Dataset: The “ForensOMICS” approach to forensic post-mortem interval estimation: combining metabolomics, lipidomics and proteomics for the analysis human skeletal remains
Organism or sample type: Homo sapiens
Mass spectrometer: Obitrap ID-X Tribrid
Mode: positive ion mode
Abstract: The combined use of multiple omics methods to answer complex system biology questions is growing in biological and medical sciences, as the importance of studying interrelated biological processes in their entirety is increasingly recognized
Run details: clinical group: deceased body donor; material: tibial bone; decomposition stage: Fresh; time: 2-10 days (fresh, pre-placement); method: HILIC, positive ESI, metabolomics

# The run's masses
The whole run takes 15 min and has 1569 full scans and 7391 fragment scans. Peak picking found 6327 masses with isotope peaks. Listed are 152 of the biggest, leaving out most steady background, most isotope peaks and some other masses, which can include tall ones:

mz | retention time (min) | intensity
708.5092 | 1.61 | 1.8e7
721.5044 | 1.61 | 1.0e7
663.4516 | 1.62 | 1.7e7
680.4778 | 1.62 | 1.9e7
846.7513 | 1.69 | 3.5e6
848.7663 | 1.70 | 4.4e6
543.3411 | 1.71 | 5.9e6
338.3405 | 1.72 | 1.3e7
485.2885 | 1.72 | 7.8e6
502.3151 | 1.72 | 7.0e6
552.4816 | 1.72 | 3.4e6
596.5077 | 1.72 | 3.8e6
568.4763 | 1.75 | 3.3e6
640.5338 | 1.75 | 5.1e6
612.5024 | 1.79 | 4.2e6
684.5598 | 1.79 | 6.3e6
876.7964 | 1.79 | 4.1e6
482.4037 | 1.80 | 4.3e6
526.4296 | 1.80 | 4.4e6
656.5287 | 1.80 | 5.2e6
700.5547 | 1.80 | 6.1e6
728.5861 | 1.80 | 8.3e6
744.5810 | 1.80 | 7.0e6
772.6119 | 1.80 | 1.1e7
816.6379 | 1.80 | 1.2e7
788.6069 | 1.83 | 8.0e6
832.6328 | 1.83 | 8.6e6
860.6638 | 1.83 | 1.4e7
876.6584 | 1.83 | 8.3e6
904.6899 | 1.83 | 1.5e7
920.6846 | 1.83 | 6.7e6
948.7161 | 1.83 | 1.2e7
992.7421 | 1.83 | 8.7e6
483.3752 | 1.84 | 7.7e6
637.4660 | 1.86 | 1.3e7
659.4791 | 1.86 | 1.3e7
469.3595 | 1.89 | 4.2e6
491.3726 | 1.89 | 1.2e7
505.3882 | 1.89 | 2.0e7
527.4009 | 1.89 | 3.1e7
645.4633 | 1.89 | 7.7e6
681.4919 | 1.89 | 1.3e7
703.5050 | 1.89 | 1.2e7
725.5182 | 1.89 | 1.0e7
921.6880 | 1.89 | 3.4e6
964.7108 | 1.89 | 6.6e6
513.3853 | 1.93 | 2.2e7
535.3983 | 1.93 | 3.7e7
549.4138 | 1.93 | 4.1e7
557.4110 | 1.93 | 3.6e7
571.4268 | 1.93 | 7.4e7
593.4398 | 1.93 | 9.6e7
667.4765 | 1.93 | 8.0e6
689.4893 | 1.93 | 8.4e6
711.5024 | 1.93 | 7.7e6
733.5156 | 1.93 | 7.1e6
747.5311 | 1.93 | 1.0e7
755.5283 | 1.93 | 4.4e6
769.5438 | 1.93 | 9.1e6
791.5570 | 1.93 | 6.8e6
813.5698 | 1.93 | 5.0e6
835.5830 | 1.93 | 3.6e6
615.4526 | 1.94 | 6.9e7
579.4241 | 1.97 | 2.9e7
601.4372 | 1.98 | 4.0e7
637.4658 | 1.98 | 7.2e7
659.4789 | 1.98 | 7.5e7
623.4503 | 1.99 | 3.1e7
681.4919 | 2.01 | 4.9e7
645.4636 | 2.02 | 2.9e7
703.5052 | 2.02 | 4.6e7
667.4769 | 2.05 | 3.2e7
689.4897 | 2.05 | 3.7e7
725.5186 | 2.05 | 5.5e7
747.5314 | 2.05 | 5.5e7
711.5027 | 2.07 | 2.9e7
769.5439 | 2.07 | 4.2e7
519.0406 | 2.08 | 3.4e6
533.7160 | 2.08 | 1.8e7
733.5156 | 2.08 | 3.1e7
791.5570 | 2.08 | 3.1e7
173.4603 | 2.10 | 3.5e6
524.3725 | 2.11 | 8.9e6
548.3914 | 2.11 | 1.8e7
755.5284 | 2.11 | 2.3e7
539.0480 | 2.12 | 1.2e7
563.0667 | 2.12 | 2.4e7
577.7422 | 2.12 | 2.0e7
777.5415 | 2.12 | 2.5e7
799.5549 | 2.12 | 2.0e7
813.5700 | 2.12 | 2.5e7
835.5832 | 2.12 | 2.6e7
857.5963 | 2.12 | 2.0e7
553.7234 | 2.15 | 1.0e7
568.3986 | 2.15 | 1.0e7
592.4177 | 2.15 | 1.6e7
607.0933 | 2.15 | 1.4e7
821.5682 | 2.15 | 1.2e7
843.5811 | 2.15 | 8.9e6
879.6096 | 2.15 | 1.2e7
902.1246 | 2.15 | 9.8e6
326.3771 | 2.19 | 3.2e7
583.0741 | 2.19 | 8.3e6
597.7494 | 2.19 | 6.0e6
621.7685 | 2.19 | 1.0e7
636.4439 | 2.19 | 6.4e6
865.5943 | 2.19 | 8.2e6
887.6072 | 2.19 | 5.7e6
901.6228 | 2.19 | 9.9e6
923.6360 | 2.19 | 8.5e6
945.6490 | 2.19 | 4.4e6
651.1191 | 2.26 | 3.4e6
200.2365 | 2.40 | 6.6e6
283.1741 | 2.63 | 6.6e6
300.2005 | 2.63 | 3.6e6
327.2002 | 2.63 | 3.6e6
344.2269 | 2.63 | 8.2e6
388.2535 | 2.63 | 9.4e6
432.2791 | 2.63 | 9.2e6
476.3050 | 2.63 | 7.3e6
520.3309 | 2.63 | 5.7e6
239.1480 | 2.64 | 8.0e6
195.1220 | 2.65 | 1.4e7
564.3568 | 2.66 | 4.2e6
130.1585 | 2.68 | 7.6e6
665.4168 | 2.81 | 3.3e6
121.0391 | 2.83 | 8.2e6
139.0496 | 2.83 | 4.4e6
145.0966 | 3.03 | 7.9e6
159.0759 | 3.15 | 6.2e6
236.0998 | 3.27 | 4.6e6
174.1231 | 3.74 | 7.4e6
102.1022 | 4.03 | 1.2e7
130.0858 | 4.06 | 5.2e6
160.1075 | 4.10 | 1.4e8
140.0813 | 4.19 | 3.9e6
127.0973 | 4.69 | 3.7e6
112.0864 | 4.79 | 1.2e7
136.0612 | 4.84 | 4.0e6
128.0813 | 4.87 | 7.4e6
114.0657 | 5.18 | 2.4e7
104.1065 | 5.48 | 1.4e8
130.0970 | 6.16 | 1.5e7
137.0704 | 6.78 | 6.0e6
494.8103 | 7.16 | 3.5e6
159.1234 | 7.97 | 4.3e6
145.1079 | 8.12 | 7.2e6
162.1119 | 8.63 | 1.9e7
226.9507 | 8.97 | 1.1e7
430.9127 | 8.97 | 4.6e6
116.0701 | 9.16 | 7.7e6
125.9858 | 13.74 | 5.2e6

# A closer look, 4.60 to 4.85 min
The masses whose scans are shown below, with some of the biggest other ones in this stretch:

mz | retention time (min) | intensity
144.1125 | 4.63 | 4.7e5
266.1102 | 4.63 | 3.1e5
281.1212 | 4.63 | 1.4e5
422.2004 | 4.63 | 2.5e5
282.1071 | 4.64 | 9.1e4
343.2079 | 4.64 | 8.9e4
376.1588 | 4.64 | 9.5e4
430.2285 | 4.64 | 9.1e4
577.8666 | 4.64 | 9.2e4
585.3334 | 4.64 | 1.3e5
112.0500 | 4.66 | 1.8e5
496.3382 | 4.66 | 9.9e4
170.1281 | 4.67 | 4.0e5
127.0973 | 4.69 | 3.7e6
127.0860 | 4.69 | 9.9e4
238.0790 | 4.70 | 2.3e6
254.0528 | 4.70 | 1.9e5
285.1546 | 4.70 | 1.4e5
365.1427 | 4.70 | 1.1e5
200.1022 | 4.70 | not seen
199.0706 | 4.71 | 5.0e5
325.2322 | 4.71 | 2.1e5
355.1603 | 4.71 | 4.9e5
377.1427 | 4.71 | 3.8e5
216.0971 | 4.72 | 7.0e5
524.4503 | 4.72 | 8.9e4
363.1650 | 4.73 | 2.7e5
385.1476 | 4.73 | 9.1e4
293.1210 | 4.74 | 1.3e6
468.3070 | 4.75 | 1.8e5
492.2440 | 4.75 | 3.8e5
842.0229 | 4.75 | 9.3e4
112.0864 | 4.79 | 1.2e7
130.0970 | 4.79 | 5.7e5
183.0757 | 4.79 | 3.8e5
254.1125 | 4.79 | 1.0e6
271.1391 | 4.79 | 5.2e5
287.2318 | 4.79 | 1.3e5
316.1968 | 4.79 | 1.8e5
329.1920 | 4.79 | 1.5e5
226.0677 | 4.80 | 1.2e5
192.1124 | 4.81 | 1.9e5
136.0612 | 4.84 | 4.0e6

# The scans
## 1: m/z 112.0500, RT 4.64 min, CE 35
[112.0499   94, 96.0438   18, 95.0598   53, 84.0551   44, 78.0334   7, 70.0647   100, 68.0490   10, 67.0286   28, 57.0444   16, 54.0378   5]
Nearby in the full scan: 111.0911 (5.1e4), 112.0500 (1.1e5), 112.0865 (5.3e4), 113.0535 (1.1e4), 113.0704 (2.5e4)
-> Ion formula probably C4H6N3O+. This spectrum alone may not be enough to confirm it.

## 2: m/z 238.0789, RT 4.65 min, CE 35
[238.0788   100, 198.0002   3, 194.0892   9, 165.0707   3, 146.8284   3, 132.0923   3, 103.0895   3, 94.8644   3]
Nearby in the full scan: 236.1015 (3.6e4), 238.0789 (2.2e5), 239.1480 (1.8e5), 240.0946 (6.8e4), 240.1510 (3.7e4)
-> Ion formula probably C8H13N3NaO4+. This scan alone may not settle the call.

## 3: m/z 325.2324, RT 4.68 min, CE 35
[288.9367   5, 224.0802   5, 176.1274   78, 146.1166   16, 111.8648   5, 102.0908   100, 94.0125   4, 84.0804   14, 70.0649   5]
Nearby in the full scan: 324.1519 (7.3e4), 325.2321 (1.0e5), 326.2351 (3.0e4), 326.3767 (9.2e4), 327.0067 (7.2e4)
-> Tentative formulas, best first: C14H33N2O6+, score 0.22. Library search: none.

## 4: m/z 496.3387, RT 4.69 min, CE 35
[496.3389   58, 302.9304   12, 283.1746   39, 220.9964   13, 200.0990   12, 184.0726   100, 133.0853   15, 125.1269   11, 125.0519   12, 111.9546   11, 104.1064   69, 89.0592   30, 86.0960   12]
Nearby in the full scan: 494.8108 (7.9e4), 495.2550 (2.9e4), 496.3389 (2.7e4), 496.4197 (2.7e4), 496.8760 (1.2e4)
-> Composition C24H51NO7P+; not identified further. (p = 0.99). Class: Glycerophospholipids.
Peak assignments: 86.0960 = C5H12N+; 104.1064 = C5H14NO+; 184.0726 = C5H15NO4P+; 496.3389 = precursor

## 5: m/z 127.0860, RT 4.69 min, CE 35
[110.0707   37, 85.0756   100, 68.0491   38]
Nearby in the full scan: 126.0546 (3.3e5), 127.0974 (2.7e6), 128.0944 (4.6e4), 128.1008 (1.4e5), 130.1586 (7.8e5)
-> Likely formula C6H10N2O ([M+H]+, ion C6H11N2O+). (p = 0.79) The spectrum may be mixed.
Peak assignments: 68.0491 = C4H6N+; 85.0756 = C4H9N2+

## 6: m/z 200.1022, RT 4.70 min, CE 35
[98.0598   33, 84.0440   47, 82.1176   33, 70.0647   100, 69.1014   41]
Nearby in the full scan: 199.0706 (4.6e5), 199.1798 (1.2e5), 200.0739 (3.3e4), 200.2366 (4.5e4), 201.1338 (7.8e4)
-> Likely formula C8H13N3O3 ([M+H]+, ion C8H14N3O3+). (p = 0.88).
Structure candidates for C8H13N3O3 [M+H]+, most likely first: 0.14 ethyl 2-amino-6-diazo-5-oxohexanoate, CCOC(=O)C(N)CCC(=O)C=[N+]=[N-]; 0.86 none of these
Peak assignments: 70.0647 = C4H8N+; 84.0440 = C4H6NO+; 98.0598 = C5H8NO+

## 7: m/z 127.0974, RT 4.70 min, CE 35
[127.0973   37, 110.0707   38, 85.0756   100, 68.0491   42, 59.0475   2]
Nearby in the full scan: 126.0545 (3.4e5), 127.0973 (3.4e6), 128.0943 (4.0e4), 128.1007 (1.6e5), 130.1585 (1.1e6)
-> Likely formula C5H10N4 ([M+H]+, ion C5H11N4+). (p = 0.87). Class: Organonitrogen compounds.
Structure candidates for C5H10N4 [M+H]+, most likely first: 0.49 2-(3-cyanopropyl)guanidine, N#CCCCN=C(N)N; 0.04 5,6-dihydro-1H-pyridazine-2-carboximidamide, N=C(N)N1C=CCCN1; 0.47 none of these
Peak assignments: 68.0491 = C4H6N+; 85.0756 = C4H9N2+; 110.0707 = C5H8N3+; 127.0973 = precursor

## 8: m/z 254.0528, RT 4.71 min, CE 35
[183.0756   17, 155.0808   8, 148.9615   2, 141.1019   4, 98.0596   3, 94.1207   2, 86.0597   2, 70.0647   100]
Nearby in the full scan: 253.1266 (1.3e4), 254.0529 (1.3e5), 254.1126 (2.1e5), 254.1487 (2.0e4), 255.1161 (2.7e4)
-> Elutes with scan 2, and the two masses fit one molecule, C8H13N3O4, as [M+Na]+ there and [M+K]+ here. So this ion is probably C8H13KN3O4+.
Peak assignments: 70.0647 = C4H8N+; 141.1019 = C7H13N2O+; 155.0808 = C7H11N2O2+; 183.0756 = C8H11N2O3+

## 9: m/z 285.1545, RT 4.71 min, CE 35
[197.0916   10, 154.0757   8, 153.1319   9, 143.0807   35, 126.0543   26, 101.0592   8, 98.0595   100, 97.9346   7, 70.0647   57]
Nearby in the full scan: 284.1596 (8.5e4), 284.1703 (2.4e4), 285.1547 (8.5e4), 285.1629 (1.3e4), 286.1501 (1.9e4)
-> Composition C12H21N4O4+; not identified further. (p = 0.99). Class: Carboxylic acids and derivatives.
Structure candidates, most likely first: 0.11 piracetam, NC(=O)CN1CCCC1=O as [2M+H]+; 0.03 CC(NC(=O)C(C)NC(=O)C1CCCN1C=O)C(N)=O as [M+H]+ (in silico); 0.86 none of these
Peak assignments: 70.0647 = C4H8N+; 98.0595 = C5H8NO+; 101.0592 = C5H9O2+; 126.0543 = C6H8NO2+; 143.0807 = C6H11N2O2+; 197.0916 = C9H13N2O3+

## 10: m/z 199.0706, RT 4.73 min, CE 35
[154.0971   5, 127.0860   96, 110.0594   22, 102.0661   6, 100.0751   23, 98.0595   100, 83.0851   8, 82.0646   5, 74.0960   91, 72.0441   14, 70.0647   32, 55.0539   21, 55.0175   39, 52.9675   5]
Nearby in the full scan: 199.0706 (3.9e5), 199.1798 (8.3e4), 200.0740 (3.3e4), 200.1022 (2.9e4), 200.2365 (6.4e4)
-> Composition C8H11N2O4+; not identified further. This ion alone may not settle the call. (p = 0.97).
Peak assignments: 55.0175 = C3H3O+; 55.0539 = C4H7+; 70.0647 = C4H8N+; 72.0441 = C3H6NO+; 82.0646 = C5H8N+; 83.0851 = C6H11+; 98.0595 = C5H8NO+; 100.0751 = C5H10NO+; 110.0594 = C6H8NO+; 127.0860 = C6H11N2O+

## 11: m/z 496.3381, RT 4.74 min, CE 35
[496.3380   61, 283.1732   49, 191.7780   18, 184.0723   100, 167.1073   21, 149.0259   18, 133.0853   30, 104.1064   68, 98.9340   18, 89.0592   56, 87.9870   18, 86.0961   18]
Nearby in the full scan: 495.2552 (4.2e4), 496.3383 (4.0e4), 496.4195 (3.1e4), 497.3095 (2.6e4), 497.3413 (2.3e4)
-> Composition C24H51NO7P+; not identified further. (p = 0.99). Class: Glycerophospholipids.
Peak assignments: 86.0961 = C5H12N+; 104.1064 = C5H14NO+; 184.0723 = C5H15NO4P+; 496.3380 = precursor

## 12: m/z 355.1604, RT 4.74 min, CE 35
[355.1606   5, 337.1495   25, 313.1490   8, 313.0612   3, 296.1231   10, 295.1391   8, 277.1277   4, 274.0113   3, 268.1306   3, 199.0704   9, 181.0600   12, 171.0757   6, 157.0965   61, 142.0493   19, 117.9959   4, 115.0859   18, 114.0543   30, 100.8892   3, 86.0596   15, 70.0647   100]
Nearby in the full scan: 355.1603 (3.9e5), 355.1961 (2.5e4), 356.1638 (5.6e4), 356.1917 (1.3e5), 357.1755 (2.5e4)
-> Ion formula probably C15H23N4O6+. (p = 0.50).
Peak assignments: 70.0647 = C4H8N+; 86.0596 = C4H8NO+; 114.0543 = C5H8NO2+; 115.0859 = C5H11N2O+; 142.0493 = C6H8NO3+; 157.0965 = C7H13N2O2+; 171.0757 = C7H11N2O3+; 181.0600 = C8H9N2O3+; 199.0704 = C8H11N2O4+; 295.1391 = C13H19N4O4+; 296.1231 = C13H18N3O5+; 313.1490 = C13H21N4O5+; 337.1495 = C15H21N4O5+; 355.1606 = precursor

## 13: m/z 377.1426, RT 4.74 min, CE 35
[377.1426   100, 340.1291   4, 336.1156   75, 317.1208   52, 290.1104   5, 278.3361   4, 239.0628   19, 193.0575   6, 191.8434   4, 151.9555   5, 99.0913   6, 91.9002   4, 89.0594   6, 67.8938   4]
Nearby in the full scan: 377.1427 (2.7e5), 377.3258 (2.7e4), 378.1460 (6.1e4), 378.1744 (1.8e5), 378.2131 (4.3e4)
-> Precursor loses C2H4O2 to 317.1208. Formula: undetermined. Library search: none.

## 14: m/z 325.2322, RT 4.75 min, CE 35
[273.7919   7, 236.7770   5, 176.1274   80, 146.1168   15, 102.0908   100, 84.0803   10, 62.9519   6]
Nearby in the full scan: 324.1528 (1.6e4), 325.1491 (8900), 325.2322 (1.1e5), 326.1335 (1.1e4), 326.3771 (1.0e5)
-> Tentative formulas, best first: C14H33N2O6+, score 0.28. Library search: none.

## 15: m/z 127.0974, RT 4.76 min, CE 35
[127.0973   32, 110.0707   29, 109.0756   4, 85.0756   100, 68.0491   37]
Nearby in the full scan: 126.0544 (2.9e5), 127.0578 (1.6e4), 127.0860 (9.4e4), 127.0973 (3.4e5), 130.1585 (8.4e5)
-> Likely formula C5H10N4 ([M+H]+, ion C5H11N4+). (p = 0.87). Class: Organonitrogen compounds.
Structure candidates for C5H10N4 [M+H]+, most likely first: 0.49 2-(3-cyanopropyl)guanidine, N#CCCCN=C(N)N; 0.04 5,6-dihydro-1H-pyridazine-2-carboximidamide, N=C(N)N1C=CCCN1; 0.47 none of these
Peak assignments: 68.0491 = C4H6N+; 85.0756 = C4H9N2+; 110.0707 = C5H8N3+; 127.0973 = precursor

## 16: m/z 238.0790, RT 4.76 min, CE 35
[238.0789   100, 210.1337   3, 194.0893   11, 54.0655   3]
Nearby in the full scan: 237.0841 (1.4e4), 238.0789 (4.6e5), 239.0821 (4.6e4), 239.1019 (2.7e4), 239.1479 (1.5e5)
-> Appears at about the same time as scan 8, and the two masses fit one molecule, C8H13N3O4, as [M+K]+ there and [M+Na]+ here. The ion is then C8H13N3NaO4+.
Peak assignments: 194.0893 = C7H13N3NaO2+; 238.0789 = precursor

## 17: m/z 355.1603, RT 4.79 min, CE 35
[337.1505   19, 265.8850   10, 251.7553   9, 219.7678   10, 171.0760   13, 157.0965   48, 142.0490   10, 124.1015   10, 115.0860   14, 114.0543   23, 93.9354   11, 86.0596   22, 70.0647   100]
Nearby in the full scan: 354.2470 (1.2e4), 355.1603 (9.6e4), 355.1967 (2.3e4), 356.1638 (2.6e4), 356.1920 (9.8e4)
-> Ion formula probably C15H23N4O6+. (p = 0.50).
Peak assignments: 70.0647 = C4H8N+; 86.0596 = C4H8NO+; 114.0543 = C5H8NO2+; 115.0860 = C5H11N2O+; 142.0490 = C6H8NO3+; 157.0965 = C7H13N2O2+; 171.0760 = C7H11N2O3+

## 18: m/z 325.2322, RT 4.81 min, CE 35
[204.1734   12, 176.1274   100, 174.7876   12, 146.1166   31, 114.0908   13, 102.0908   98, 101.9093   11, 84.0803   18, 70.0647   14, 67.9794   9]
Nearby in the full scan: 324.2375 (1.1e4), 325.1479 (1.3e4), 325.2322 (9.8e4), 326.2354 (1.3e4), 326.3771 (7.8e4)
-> Tentative formulas, best first: C14H33N2O6+, score 0.42. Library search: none.

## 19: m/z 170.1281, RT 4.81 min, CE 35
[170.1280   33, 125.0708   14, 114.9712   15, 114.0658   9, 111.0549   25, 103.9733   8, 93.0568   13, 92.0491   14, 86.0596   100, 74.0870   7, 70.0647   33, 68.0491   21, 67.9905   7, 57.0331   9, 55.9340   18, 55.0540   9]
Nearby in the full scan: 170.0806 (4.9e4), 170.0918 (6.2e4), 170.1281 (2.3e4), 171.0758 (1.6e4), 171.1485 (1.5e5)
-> Composition C8H16N3O+; not identified further. (p = 0.93).
Peak assignments: 55.0540 = C4H7+; 57.0331 = C3H5O+; 68.0491 = C4H6N+; 70.0647 = C4H8N+; 86.0596 = C4H8NO+; 92.0491 = C6H6N+; 93.0568 = C6H7N+•; 111.0549 = C5H7N2O+; 114.0658 = C4H8N3O+; 125.0708 = C6H9N2O+; 170.1280 = precursor

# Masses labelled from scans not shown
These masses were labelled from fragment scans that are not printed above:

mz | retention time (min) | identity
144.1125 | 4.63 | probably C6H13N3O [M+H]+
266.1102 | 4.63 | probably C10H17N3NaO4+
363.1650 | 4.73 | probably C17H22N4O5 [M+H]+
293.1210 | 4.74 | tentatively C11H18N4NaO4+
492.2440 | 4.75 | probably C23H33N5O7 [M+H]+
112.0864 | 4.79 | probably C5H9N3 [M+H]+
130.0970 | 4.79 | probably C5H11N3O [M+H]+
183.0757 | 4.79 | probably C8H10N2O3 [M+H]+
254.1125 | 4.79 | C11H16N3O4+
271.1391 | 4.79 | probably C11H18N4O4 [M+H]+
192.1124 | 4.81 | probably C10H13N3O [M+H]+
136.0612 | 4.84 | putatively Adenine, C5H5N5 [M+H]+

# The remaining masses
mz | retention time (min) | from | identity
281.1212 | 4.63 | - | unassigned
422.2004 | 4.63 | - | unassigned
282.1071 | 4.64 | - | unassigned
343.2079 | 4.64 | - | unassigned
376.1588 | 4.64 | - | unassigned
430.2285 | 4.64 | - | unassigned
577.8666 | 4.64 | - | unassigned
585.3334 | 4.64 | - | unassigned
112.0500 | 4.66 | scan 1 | tentatively C4H6N3O+
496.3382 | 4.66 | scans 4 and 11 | C24H51NO7P+
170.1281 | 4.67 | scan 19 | C8H16N3O+
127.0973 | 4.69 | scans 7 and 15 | probably C5H10N4 [M+H]+
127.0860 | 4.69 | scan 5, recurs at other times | probably C6H10N2O [M+H]+ (the spectrum may be mixed) (perhaps background, or a peak's tail)
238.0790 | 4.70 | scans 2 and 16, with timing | probably [M+Na]+ of the molecule that gives 254.0528 (C8H13N3O4)
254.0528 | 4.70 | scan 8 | probably C8H13N3O4 [M+K]+ (the spectrum may be mixed)
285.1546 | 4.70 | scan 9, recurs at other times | C12H21N4O4+ (perhaps background, or a peak's tail)
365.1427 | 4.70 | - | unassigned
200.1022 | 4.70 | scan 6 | probably C8H13N3O3 [M+H]+ (not in the survey scan, so doubtful)
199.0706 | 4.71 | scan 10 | probably C8H11N2O4+
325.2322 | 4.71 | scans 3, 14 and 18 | unassigned
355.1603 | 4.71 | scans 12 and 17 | tentatively C15H23N4O6+
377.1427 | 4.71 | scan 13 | unassigned
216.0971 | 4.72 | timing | probably [M+H]+ of the molecule that gives 254.0528 (C8H13N3O4)
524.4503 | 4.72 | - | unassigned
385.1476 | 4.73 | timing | probably [M+Na]+ of the molecule that gives 363.1650 (C17H22N4O5)
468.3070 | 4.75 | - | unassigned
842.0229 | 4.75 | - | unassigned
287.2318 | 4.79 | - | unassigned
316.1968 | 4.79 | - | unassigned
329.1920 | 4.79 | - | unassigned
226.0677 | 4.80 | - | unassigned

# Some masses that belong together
- At 4.70 min, 3 masses probably come from one molecule, C8H13N3O4: 254.0528 [M+K]+, 216.0971 [M+H]+ and 238.0790 [M+Na]+.
- At 4.73 min, 2 masses probably come from one molecule, C17H22N4O5: 363.1650 [M+H]+ and 385.1476 [M+Na]+.